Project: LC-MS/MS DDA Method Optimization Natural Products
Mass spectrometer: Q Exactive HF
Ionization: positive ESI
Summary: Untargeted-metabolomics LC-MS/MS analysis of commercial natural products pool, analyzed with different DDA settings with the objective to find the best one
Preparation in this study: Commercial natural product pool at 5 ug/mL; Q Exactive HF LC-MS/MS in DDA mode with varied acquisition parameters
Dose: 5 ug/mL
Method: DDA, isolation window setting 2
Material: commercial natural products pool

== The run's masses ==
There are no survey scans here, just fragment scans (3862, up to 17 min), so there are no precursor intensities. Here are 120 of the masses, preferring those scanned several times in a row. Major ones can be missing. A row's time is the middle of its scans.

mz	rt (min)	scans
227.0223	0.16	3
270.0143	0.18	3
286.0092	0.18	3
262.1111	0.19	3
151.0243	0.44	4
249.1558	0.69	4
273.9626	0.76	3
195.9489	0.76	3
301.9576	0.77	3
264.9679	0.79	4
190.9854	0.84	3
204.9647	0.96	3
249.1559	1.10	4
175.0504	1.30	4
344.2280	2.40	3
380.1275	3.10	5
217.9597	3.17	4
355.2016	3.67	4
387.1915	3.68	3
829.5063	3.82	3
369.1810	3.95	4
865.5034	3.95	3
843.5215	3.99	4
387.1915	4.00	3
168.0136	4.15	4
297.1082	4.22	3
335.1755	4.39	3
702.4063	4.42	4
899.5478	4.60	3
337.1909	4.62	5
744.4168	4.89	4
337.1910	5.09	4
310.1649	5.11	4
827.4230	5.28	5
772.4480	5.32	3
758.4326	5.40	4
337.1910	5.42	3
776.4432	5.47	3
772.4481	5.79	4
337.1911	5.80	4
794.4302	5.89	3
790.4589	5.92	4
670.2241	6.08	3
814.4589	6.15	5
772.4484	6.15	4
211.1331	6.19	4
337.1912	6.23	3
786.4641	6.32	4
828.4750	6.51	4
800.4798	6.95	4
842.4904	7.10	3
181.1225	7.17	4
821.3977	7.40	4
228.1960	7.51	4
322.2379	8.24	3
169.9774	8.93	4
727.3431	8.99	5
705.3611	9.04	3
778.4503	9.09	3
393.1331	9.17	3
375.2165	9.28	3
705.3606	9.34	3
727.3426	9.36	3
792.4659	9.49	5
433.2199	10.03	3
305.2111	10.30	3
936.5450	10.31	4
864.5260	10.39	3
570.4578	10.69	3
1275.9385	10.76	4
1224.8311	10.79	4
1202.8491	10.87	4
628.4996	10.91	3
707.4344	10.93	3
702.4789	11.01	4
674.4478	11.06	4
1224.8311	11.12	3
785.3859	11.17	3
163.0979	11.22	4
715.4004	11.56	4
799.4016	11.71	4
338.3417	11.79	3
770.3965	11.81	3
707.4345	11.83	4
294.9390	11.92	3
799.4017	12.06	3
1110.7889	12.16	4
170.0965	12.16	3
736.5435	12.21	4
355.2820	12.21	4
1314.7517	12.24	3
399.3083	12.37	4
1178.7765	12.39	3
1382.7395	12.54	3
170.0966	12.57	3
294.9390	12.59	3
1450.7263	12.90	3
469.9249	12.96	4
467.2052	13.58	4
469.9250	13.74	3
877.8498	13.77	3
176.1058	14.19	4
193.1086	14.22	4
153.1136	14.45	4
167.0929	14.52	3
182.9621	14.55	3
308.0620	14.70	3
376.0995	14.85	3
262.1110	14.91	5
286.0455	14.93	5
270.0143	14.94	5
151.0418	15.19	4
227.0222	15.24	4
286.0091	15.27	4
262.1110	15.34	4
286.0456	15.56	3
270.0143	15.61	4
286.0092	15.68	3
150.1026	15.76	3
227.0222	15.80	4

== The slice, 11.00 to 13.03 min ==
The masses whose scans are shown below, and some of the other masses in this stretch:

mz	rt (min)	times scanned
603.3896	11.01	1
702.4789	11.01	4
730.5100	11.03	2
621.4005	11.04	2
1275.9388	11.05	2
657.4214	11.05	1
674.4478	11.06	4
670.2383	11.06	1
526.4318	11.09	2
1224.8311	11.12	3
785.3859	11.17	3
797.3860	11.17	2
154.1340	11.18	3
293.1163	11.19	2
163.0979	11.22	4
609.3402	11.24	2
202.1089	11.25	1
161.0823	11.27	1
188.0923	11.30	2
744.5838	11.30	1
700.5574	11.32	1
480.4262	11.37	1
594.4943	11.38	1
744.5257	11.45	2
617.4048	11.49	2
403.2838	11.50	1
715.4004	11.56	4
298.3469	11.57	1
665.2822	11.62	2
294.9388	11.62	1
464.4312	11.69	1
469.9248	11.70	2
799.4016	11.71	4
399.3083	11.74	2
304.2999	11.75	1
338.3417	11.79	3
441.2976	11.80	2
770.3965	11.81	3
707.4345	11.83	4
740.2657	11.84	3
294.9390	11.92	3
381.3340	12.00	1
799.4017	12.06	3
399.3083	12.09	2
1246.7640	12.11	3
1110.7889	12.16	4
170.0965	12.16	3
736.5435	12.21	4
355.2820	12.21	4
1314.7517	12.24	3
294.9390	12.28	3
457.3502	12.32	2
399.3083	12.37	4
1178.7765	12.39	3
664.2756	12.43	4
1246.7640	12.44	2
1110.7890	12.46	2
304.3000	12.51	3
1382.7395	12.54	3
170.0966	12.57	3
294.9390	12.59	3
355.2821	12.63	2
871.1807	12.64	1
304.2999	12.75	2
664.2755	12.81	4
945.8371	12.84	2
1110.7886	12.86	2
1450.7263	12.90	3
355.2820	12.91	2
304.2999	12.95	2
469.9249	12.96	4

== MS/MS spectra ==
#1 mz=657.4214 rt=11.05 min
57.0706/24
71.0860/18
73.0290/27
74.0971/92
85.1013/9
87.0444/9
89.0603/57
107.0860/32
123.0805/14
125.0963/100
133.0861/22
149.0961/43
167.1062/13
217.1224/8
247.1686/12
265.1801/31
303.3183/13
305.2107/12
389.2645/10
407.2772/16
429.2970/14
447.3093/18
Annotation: Tentatively Monensin B, COC(C(C)C(=O)O)C(C)C1OC2(CCC(C)(C3CCC(C)(C4OC(C5OC(O)(CO)C(C)CC5C)CC4C)O3)O2)CC(O)C1C or a related isomer (C35H60O11, [M+H]+).
Ranked candidates for C35H60O11 [M+H]+: 0.32 Monensin B, COC(C(C)C(=O)O)C(C)C1OC2(CCC(C)(C3CCC(C)(C4OC(C5OC(O)(CO)C(C)CC5C)CC4C)O3)O2)CC(O)C1C; 0.68 none of these
Peak formulas, by exact mass: 57.0706 C4H9+; 71.0860 C5H11+; 73.0290 C3H5O2+; 85.1013 C6H13+; 87.0444 C4H7O2+; 89.0603 C4H9O2+; 107.0860 C8H11+; 123.0805 C8H11O+; 125.0963 C8H13O+; 133.0861 C6H13O3+; 149.0961 C10H13O+; 167.1062 C10H15O2+; 217.1224 C14H17O2+; 247.1686 C16H23O2+; 265.1801 C16H25O3+; 305.2107 C19H29O3+

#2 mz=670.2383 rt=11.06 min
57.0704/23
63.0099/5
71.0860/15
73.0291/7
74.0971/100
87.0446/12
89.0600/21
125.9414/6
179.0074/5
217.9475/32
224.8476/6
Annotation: Small ions: 89.0600 C4H9O2+, 87.0446 C4H7O2+, 71.0860 C5H11+, 57.0704 C4H9+. Commonly read as 89.0600 (polyethylene glycol unit), though other structures fit.

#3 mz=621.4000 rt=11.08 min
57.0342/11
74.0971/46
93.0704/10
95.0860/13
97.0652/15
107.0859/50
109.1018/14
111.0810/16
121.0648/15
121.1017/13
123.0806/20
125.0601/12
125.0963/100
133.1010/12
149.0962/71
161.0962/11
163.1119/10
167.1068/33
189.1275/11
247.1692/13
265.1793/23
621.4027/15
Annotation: Comes out with scan 1, and together they fit one molecule, C35H60O11, as [M+H]+ there and [M+H-2H2O]+ here. The ion is then C35H57O9+.
Peak formulas, by exact mass: 57.0342 C3H5O+; 93.0704 C7H9+; 95.0860 C7H11+; 97.0652 C6H9O+; 107.0859 C8H11+; 109.1018 C8H13+; 111.0810 C7H11O+; 121.0648 C8H9O+; 121.1017 C9H13+; 123.0806 C8H11O+; 125.0601 C7H9O2+; 125.0963 C8H13O+; 133.1010 C10H13+; 149.0962 C10H13O+; 161.0962 C11H13O+; 163.1119 C11H15O+; 167.1068 C10H15O2+; 189.1275 C13H17O+; 247.1692 C16H23O2+; 265.1793 C16H25O3+; 621.4027 C35H57O9+ precursor

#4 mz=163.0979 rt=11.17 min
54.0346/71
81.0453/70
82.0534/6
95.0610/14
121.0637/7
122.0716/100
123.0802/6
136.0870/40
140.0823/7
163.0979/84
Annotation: The ion is C8H11N4+.
Peak formulas, by exact mass: 54.0346 C3H4N+; 81.0453 C4H5N2+ loss of C4H6N2; 95.0610 C5H7N2+ loss of C3H4N2; 122.0716 C6H8N3+ loss of C2H3N; 136.0870 C7H10N3+ loss of HCN; 163.0979 C8H11N4+ precursor

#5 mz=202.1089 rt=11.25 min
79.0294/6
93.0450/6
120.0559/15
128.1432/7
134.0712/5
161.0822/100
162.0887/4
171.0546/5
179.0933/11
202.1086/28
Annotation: The ion is C10H12N5+.
Peak formulas, by exact mass: 79.0294 C4H3N2+; 93.0450 C5H5N2+; 120.0559 C6H6N3+ loss of C4H6N2; 134.0712 C7H8N3+ loss of C3H4N2; 161.0822 C8H9N4+ loss of C2H3N; 202.1086 C10H12N5+ precursor

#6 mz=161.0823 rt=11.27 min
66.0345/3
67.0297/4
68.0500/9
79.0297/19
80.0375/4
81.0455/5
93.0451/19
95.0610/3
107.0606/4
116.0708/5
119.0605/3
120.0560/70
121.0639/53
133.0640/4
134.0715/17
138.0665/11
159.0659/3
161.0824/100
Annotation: The ion is C8H9N4+.
Peak formulas, by exact mass: 66.0345 C4H4N+ loss of C4H5N3; 67.0297 C3H3N2+ loss of C5H6N2; 68.0500 C4H6N+ loss of C4H3N3; 79.0297 C4H3N2+ loss of C4H6N2; 81.0455 C4H5N2+ loss of C4H4N2; 93.0451 C5H5N2+ loss of C3H4N2; 95.0610 C5H7N2+ loss of C3H2N2; 107.0606 C6H7N2+ loss of C2H2N2; 119.0605 C7H7N2+ loss of CH2N2; 120.0560 C6H6N3+ loss of C2H3N; 121.0639 C6H7N3+•; 134.0715 C7H8N3+ loss of HCN; 161.0824 C8H9N4+ precursor

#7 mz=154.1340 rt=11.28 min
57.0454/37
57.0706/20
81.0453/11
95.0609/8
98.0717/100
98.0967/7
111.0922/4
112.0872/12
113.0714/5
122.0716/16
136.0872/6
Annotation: C8H16N3+; most likely C8H15N3 as [M+H]+. No structure assigned.
Peak formulas, by exact mass: 57.0454 C2H5N2+ loss of C6H11N; 57.0706 C4H9+ loss of C4H7N3; 81.0453 C4H5N2+ loss of C4H11N; 95.0609 C5H7N2+ loss of C3H9N; 98.0717 C4H8N3+ loss of C4H8; 98.0967 C6H12N+ loss of C2H4N2; 111.0922 C6H11N2+ loss of C2H5N; 112.0872 C5H10N3+ loss of C3H6

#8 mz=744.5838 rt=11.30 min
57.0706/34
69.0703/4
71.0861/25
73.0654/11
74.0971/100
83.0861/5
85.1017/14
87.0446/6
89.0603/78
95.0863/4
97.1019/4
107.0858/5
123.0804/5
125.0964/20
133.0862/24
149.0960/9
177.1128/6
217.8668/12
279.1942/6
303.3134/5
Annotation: The ion is C38H82NO12+.
Peak formulas, by exact mass: 57.0706 C4H9+; 69.0703 C5H9+; 71.0861 C5H11+; 73.0654 C4H9O+; 83.0861 C6H11+; 85.1017 C6H13+; 87.0446 C4H7O2+; 89.0603 C4H9O2+; 95.0863 C7H11+; 97.1019 C7H13+; 107.0858 C8H11+; 123.0804 C8H11O+; 125.0964 C8H13O+; 133.0862 C6H13O3+; 149.0960 C10H13O+; 177.1128 C8H17O4+

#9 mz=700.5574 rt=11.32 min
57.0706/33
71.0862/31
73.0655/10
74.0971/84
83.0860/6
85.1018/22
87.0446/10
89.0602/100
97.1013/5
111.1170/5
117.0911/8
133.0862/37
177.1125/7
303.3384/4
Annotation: The ion is C36H78NO11+.
Peak formulas, by exact mass: 57.0706 C4H9+; 71.0862 C5H11+; 73.0655 C4H9O+; 83.0860 C6H11+; 85.1018 C6H13+; 87.0446 C4H7O2+; 89.0602 C4H9O2+; 97.1013 C7H13+; 111.1170 C8H15+; 117.0911 C6H13O2+; 133.0862 C6H13O3+; 177.1125 C8H17O4+

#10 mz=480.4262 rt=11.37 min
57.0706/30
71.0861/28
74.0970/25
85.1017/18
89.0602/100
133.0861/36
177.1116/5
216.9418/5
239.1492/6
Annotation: The ion is C26H58NO6+. Likely class: Organooxygen compounds.
Peak formulas, by exact mass: 57.0706 C4H9+; 71.0861 C5H11+; 85.1017 C6H13+; 239.1492 C10H23O6+

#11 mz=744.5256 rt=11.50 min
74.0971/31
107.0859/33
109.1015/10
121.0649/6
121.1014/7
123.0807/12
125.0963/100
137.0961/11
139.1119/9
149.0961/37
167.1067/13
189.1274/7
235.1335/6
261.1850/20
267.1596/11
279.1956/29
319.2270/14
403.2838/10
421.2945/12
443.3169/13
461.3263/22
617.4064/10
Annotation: The ion is C40H74NO11+.
Peak formulas, by exact mass: 107.0859 C8H11+; 109.1015 C8H13+; 121.0649 C8H9O+; 121.1014 C9H13+; 123.0807 C8H11O+; 125.0963 C8H13O+; 137.0961 C9H13O+; 139.1119 C9H15O+; 149.0961 C10H13O+; 167.1067 C10H15O2+; 189.1274 C13H17O+; 235.1335 C14H19O3+; 261.1850 C17H25O2+; 267.1596 C15H23O4+; 279.1956 C17H27O3+; 319.2270 C20H31O3+; 403.2838 C25H39O4+; 421.2945 C25H41O5+

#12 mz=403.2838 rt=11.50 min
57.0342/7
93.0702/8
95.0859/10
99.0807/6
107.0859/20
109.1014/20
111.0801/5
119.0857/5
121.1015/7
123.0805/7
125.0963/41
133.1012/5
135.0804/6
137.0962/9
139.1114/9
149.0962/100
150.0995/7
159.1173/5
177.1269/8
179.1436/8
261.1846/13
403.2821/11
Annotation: The ion is C25H39O4+.
Peak formulas, by exact mass: 57.0342 C3H5O+; 93.0702 C7H9+; 95.0859 C7H11+; 99.0807 C6H11O+; 107.0859 C8H11+; 109.1014 C8H13+; 111.0801 C7H11O+; 119.0857 C9H11+; 121.1015 C9H13+; 123.0805 C8H11O+; 125.0963 C8H13O+; 133.1012 C10H13+; 135.0804 C9H11O+; 137.0962 C9H13O+; 139.1114 C9H15O+; 149.0962 C10H13O+; 159.1173 C12H15+; 177.1269 C12H17O+; 179.1436 C12H19O+; 261.1846 C17H25O2+; 403.2821 C25H39O4+ precursor

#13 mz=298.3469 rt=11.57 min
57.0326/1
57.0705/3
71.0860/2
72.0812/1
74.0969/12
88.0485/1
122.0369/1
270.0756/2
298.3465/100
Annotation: The ion is C20H44N+.
Peak formulas, by exact mass: 57.0705 C4H9+; 71.0860 C5H11+; 72.0812 C4H10N+; 74.0969 C4H12N+; 298.3465 C20H44N+ precursor

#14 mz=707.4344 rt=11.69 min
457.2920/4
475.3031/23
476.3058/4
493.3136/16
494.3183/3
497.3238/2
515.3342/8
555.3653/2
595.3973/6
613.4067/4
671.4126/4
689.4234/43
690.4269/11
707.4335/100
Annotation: C37H64NaO11+; most likely C37H64O11 as [M+Na]+. No structure assigned.
Ranked candidates for C37H64O11 [M+Na]+: 0.13 CCC1(C2CCC(CC)(C3OC(C4OC(O)(CO)C(C)CC4C)CC3C)O2)CCC2(CC(O)C(C)C(C(C)C(OC)C(C)C(=O)O)O2)O1; 0.08 CCC(C(=O)O)C(OC)C(C)C1OC2(CCC(C)(C3CCC(CC)(C4OC(C5OC(O)(CO)C(C)CC5C)CC4C)O3)O2)CC(O)C1C; 0.04 CCC1(C2OC(C3OC(O)(CO)C(C)CC3C)CC2C)CCC(C2(C)CCC3(CC(OC)C(C)C(C(C)C(OC)C(C)C(=O)O)O3)O2)O1; 0.75 none of these
Peak formulas, by exact mass: 457.2920 C26H42NaO5+; 475.3031 C26H44NaO6+; 493.3136 C26H46NaO7+; 497.3238 C29H46NaO5+; 515.3342 C29H48NaO6+; 555.3653 C32H52NaO6+; 613.4067 C35H58NaO7+ loss of C2H6O4; 689.4234 C37H62NaO10+ loss of H2O; 707.4335 C37H64NaO11+ precursor

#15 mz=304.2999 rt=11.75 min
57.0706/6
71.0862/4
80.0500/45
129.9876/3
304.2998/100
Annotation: Cetylpyridinium, CCCCCCCCCCCCCCCC[n+]1ccccc1 or a close isomer (C21H38N, [M]+). Likely class: Pyridines and derivatives.
Peak formulas, by exact mass: 57.0706 C4H9+; 71.0862 C5H11+; 80.0500 C5H6N+; 304.2998 C21H38N+ precursor

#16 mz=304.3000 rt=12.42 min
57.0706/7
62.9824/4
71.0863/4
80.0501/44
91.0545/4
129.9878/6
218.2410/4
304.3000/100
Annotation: Cetylpyridinium, CCCCCCCCCCCCCCCC[n+]1ccccc1 or a close isomer (C21H38N, [M]+).
Peak formulas, by exact mass: 57.0706 C4H9+; 71.0863 C5H11+; 80.0501 C5H6N+; 91.0545 C7H7+; 304.3000 C21H38N+ precursor

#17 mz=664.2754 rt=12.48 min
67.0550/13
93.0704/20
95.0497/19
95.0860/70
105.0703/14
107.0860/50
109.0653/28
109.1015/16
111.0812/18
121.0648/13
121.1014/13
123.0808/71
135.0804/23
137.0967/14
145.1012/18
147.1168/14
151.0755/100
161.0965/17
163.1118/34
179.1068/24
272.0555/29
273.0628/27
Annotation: The ion is C36H42NO11+.
Peak formulas, by exact mass: 67.0550 C5H7+; 93.0704 C7H9+; 95.0497 C6H7O+; 95.0860 C7H11+; 105.0703 C8H9+; 107.0860 C8H11+; 109.0653 C7H9O+; 109.1015 C8H13+; 111.0812 C7H11O+; 121.0648 C8H9O+; 121.1014 C9H13+; 123.0808 C8H11O+; 135.0804 C9H11O+; 137.0967 C9H13O+; 145.1012 C11H13+; 147.1168 C11H15+; 151.0755 C9H11O2+; 161.0965 C11H13O+; 163.1118 C11H15O+; 179.1068 C11H15O2+; 272.0555 C14H10NO5+; 273.0628 C14H11NO5+•

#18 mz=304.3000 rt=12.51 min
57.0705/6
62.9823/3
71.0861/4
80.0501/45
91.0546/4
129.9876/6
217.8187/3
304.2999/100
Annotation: Cetylpyridinium, CCCCCCCCCCCCCCCC[n+]1ccccc1 or a close isomer (C21H38N, [M]+).
Peak formulas, by exact mass: 57.0705 C4H9+; 71.0861 C5H11+; 80.0501 C5H6N+; 91.0546 C7H7+; 304.2999 C21H38N+ precursor

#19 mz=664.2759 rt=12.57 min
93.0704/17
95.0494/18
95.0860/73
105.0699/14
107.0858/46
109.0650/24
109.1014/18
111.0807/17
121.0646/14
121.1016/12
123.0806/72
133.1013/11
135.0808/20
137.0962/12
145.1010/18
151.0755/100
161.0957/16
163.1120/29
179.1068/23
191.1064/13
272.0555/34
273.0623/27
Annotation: The ion is C36H42NO11+.
Peak formulas, by exact mass: 93.0704 C7H9+; 95.0494 C6H7O+; 95.0860 C7H11+; 105.0699 C8H9+; 107.0858 C8H11+; 109.0650 C7H9O+; 109.1014 C8H13+; 111.0807 C7H11O+; 121.0646 C8H9O+; 121.1016 C9H13+; 123.0806 C8H11O+; 133.1013 C10H13+; 135.0808 C9H11O+; 137.0962 C9H13O+; 145.1010 C11H13+; 151.0755 C9H11O2+; 161.0957 C11H13O+; 163.1120 C11H15O+; 179.1068 C11H15O2+; 191.1064 C12H15O2+; 272.0555 C14H10NO5+

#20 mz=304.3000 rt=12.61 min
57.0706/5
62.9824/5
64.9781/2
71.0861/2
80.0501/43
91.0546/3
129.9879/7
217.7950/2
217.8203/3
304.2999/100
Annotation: Cetylpyridinium, CCCCCCCCCCCCCCCC[n+]1ccccc1 or a close isomer (C21H38N, [M]+).
Peak formulas, by exact mass: 57.0706 C4H9+; 71.0861 C5H11+; 80.0501 C5H6N+; 91.0546 C7H7+; 304.2999 C21H38N+ precursor

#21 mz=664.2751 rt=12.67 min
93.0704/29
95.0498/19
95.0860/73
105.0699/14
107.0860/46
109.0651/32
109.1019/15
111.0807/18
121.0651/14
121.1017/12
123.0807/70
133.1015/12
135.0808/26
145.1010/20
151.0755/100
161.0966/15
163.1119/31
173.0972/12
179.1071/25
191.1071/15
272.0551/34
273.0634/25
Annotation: The ion is C36H42NO11+.
Peak formulas, by exact mass: 93.0704 C7H9+; 95.0498 C6H7O+; 95.0860 C7H11+; 105.0699 C8H9+; 107.0860 C8H11+; 109.0651 C7H9O+; 109.1019 C8H13+; 111.0807 C7H11O+; 121.0651 C8H9O+; 121.1017 C9H13+; 123.0807 C8H11O+; 133.1015 C10H13+; 135.0808 C9H11O+; 145.1010 C11H13+; 151.0755 C9H11O2+; 161.0966 C11H13O+; 163.1119 C11H15O+; 173.0972 C12H13O+; 179.1071 C11H15O2+; 191.1071 C12H15O2+; 272.0551 C14H10NO5+; 273.0634 C14H11NO5+•

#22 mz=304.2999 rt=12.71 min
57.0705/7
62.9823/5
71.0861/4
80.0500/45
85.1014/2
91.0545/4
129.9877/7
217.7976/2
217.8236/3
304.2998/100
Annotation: Cetylpyridinium, CCCCCCCCCCCCCCCC[n+]1ccccc1 or a close isomer (C21H38N, [M]+).
Peak formulas, by exact mass: 57.0705 C4H9+; 71.0861 C5H11+; 80.0500 C5H6N+; 85.1014 C6H13+; 91.0545 C7H7+; 304.2998 C21H38N+ precursor

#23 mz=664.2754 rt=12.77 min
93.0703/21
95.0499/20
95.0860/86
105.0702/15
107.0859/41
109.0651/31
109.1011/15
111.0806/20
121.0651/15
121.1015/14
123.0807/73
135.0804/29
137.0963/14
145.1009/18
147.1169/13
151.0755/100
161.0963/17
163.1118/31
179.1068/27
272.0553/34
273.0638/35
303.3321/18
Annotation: The ion is C36H42NO11+.
Peak formulas, by exact mass: 93.0703 C7H9+; 95.0499 C6H7O+; 95.0860 C7H11+; 105.0702 C8H9+; 107.0859 C8H11+; 109.0651 C7H9O+; 109.1011 C8H13+; 111.0806 C7H11O+; 121.0651 C8H9O+; 121.1015 C9H13+; 123.0807 C8H11O+; 135.0804 C9H11O+; 137.0963 C9H13O+; 145.1009 C11H13+; 147.1169 C11H15+; 151.0755 C9H11O2+; 161.0963 C11H13O+; 163.1118 C11H15O+; 179.1068 C11H15O2+; 272.0553 C14H10NO5+; 273.0638 C14H11NO5+•

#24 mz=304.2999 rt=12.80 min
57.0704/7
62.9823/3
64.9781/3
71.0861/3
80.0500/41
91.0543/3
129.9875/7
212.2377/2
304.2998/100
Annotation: Cetylpyridinium, CCCCCCCCCCCCCCCC[n+]1ccccc1 or a close isomer (C21H38N, [M]+).
Peak formulas, by exact mass: 57.0704 C4H9+; 71.0861 C5H11+; 80.0500 C5H6N+; 91.0543 C7H7+; 212.2377 C14H30N+ loss of C7H8; 304.2998 C21H38N+ precursor

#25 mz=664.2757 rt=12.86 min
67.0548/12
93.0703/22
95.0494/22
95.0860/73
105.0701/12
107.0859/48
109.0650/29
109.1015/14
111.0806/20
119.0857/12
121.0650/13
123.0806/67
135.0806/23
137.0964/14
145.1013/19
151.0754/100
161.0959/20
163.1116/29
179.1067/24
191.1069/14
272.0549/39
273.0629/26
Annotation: The ion is C36H42NO11+.
Peak formulas, by exact mass: 67.0548 C5H7+; 93.0703 C7H9+; 95.0494 C6H7O+; 95.0860 C7H11+; 105.0701 C8H9+; 107.0859 C8H11+; 109.0650 C7H9O+; 109.1015 C8H13+; 111.0806 C7H11O+; 119.0857 C9H11+; 121.0650 C8H9O+; 123.0806 C8H11O+; 135.0806 C9H11O+; 137.0964 C9H13O+; 145.1013 C11H13+; 151.0754 C9H11O2+; 161.0959 C11H13O+; 163.1116 C11H15O+; 179.1067 C11H15O2+; 191.1069 C12H15O2+; 272.0549 C14H10NO5+; 273.0629 C14H11NO5+•

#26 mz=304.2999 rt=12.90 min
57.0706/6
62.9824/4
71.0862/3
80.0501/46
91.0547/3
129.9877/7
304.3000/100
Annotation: Cetylpyridinium, CCCCCCCCCCCCCCCC[n+]1ccccc1 or a close isomer (C21H38N, [M]+).
Peak formulas, by exact mass: 57.0706 C4H9+; 71.0862 C5H11+; 80.0501 C5H6N+; 91.0547 C7H7+; 304.3000 C21H38N+ precursor

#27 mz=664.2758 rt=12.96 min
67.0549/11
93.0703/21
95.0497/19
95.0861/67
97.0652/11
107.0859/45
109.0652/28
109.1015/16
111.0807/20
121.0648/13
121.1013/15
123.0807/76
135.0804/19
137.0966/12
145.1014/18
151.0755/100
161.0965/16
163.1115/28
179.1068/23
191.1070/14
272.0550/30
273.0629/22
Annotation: The ion is C36H42NO11+.
Peak formulas, by exact mass: 67.0549 C5H7+; 93.0703 C7H9+; 95.0497 C6H7O+; 95.0861 C7H11+; 97.0652 C6H9O+; 107.0859 C8H11+; 109.0652 C7H9O+; 109.1015 C8H13+; 111.0807 C7H11O+; 121.0648 C8H9O+; 121.1013 C9H13+; 123.0807 C8H11O+; 135.0804 C9H11O+; 137.0966 C9H13O+; 145.1014 C11H13+; 151.0755 C9H11O2+; 161.0965 C11H13O+; 163.1115 C11H15O+; 179.1068 C11H15O2+; 191.1070 C12H15O2+; 272.0550 C14H10NO5+; 273.0629 C14H11NO5+•

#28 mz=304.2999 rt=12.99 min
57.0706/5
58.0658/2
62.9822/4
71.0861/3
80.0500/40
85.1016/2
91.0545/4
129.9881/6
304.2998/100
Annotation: Cetylpyridinium, CCCCCCCCCCCCCCCC[n+]1ccccc1 or a close isomer (C21H38N, [M]+). Likely class: Pyridines and derivatives.
Peak formulas, by exact mass: 57.0706 C4H9+; 58.0658 C3H8N+; 71.0861 C5H11+; 80.0500 C5H6N+; 85.1016 C6H13+; 91.0545 C7H7+; 304.2998 C21H38N+ precursor

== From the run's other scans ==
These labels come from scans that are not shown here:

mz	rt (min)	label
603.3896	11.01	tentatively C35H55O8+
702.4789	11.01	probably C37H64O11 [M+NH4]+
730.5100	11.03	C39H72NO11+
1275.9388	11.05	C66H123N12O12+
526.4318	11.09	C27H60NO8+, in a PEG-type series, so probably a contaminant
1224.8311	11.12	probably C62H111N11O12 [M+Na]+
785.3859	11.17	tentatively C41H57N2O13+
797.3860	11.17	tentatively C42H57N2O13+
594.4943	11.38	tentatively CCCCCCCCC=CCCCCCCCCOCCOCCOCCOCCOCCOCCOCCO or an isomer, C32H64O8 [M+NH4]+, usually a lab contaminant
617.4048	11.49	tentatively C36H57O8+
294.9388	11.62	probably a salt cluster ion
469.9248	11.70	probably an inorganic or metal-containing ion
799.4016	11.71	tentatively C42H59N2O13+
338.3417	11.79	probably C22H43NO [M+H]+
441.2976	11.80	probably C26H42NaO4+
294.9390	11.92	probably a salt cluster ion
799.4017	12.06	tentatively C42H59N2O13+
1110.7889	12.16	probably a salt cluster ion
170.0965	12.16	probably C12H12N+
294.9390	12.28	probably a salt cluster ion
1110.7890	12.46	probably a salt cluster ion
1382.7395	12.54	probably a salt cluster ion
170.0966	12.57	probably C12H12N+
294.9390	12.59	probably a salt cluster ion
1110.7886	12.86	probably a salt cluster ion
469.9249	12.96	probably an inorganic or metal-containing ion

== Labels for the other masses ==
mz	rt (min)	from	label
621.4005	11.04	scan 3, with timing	probably [M+H-2H2O]+ of the molecule that gives 657.4214 (tentatively Monensin B or an isomer)
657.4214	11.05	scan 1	tentatively Monensin B or an isomer, C35H60O11 [M+H]+
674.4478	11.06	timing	probably [M+NH4]+ of the molecule that gives 657.4214 (tentatively Monensin B or an isomer)
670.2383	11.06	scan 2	no label
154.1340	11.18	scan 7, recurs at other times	probably C8H15N3 [M+H]+ (perhaps background, or a peak's tail)
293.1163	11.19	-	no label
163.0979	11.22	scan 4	C8H11N4+
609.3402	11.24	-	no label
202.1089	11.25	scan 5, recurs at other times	C10H12N5+ (perhaps background, or a peak's tail)
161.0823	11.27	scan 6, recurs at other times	C8H9N4+ (perhaps background, or a peak's tail)
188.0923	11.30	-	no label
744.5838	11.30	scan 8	C38H82NO12+, in a PEG-type series, so probably a contaminant
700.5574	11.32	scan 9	C36H78NO11+, in a PEG-type series, so probably a contaminant
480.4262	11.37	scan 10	C26H58NO6+, in a PEG-type series, so probably a contaminant
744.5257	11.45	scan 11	C40H74NO11+
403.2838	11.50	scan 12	C25H39O4+
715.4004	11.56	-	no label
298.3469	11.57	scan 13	C20H44N+
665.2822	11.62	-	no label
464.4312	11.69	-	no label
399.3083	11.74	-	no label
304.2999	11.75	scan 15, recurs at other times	Cetylpyridinium or an isomer, C21H38N [M]+, usually a lab contaminant (perhaps background, or a peak's tail)
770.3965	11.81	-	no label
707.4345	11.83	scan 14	probably C37H64O11 [M+Na]+
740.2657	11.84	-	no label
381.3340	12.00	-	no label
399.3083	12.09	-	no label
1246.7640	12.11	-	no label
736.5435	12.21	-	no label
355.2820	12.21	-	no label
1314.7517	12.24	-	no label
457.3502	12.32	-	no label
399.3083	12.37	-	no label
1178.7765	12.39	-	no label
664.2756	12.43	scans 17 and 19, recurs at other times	C36H42NO11+ (perhaps background, or a peak's tail)
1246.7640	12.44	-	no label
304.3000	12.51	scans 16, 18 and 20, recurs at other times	Cetylpyridinium or an isomer, C21H38N [M]+, usually a lab contaminant (perhaps background, or a peak's tail)
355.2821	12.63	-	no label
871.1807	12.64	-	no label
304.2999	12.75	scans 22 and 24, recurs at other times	Cetylpyridinium or an isomer, C21H38N [M]+, usually a lab contaminant (perhaps background, or a peak's tail)
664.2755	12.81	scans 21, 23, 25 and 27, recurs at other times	C36H42NO11+ (perhaps background, or a peak's tail)
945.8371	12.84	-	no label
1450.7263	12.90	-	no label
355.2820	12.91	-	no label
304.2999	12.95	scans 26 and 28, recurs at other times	Cetylpyridinium or an isomer, C21H38N [M]+, usually a lab contaminant (perhaps background, or a peak's tail)

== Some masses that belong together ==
- At 11.05 min, 3 masses probably come from one molecule, tentatively Monensin B or an isomer (C35H60O11): 657.4214 [M+H]+, 674.4478 [M+NH4]+ and 621.4005 [M+H-2H2O]+.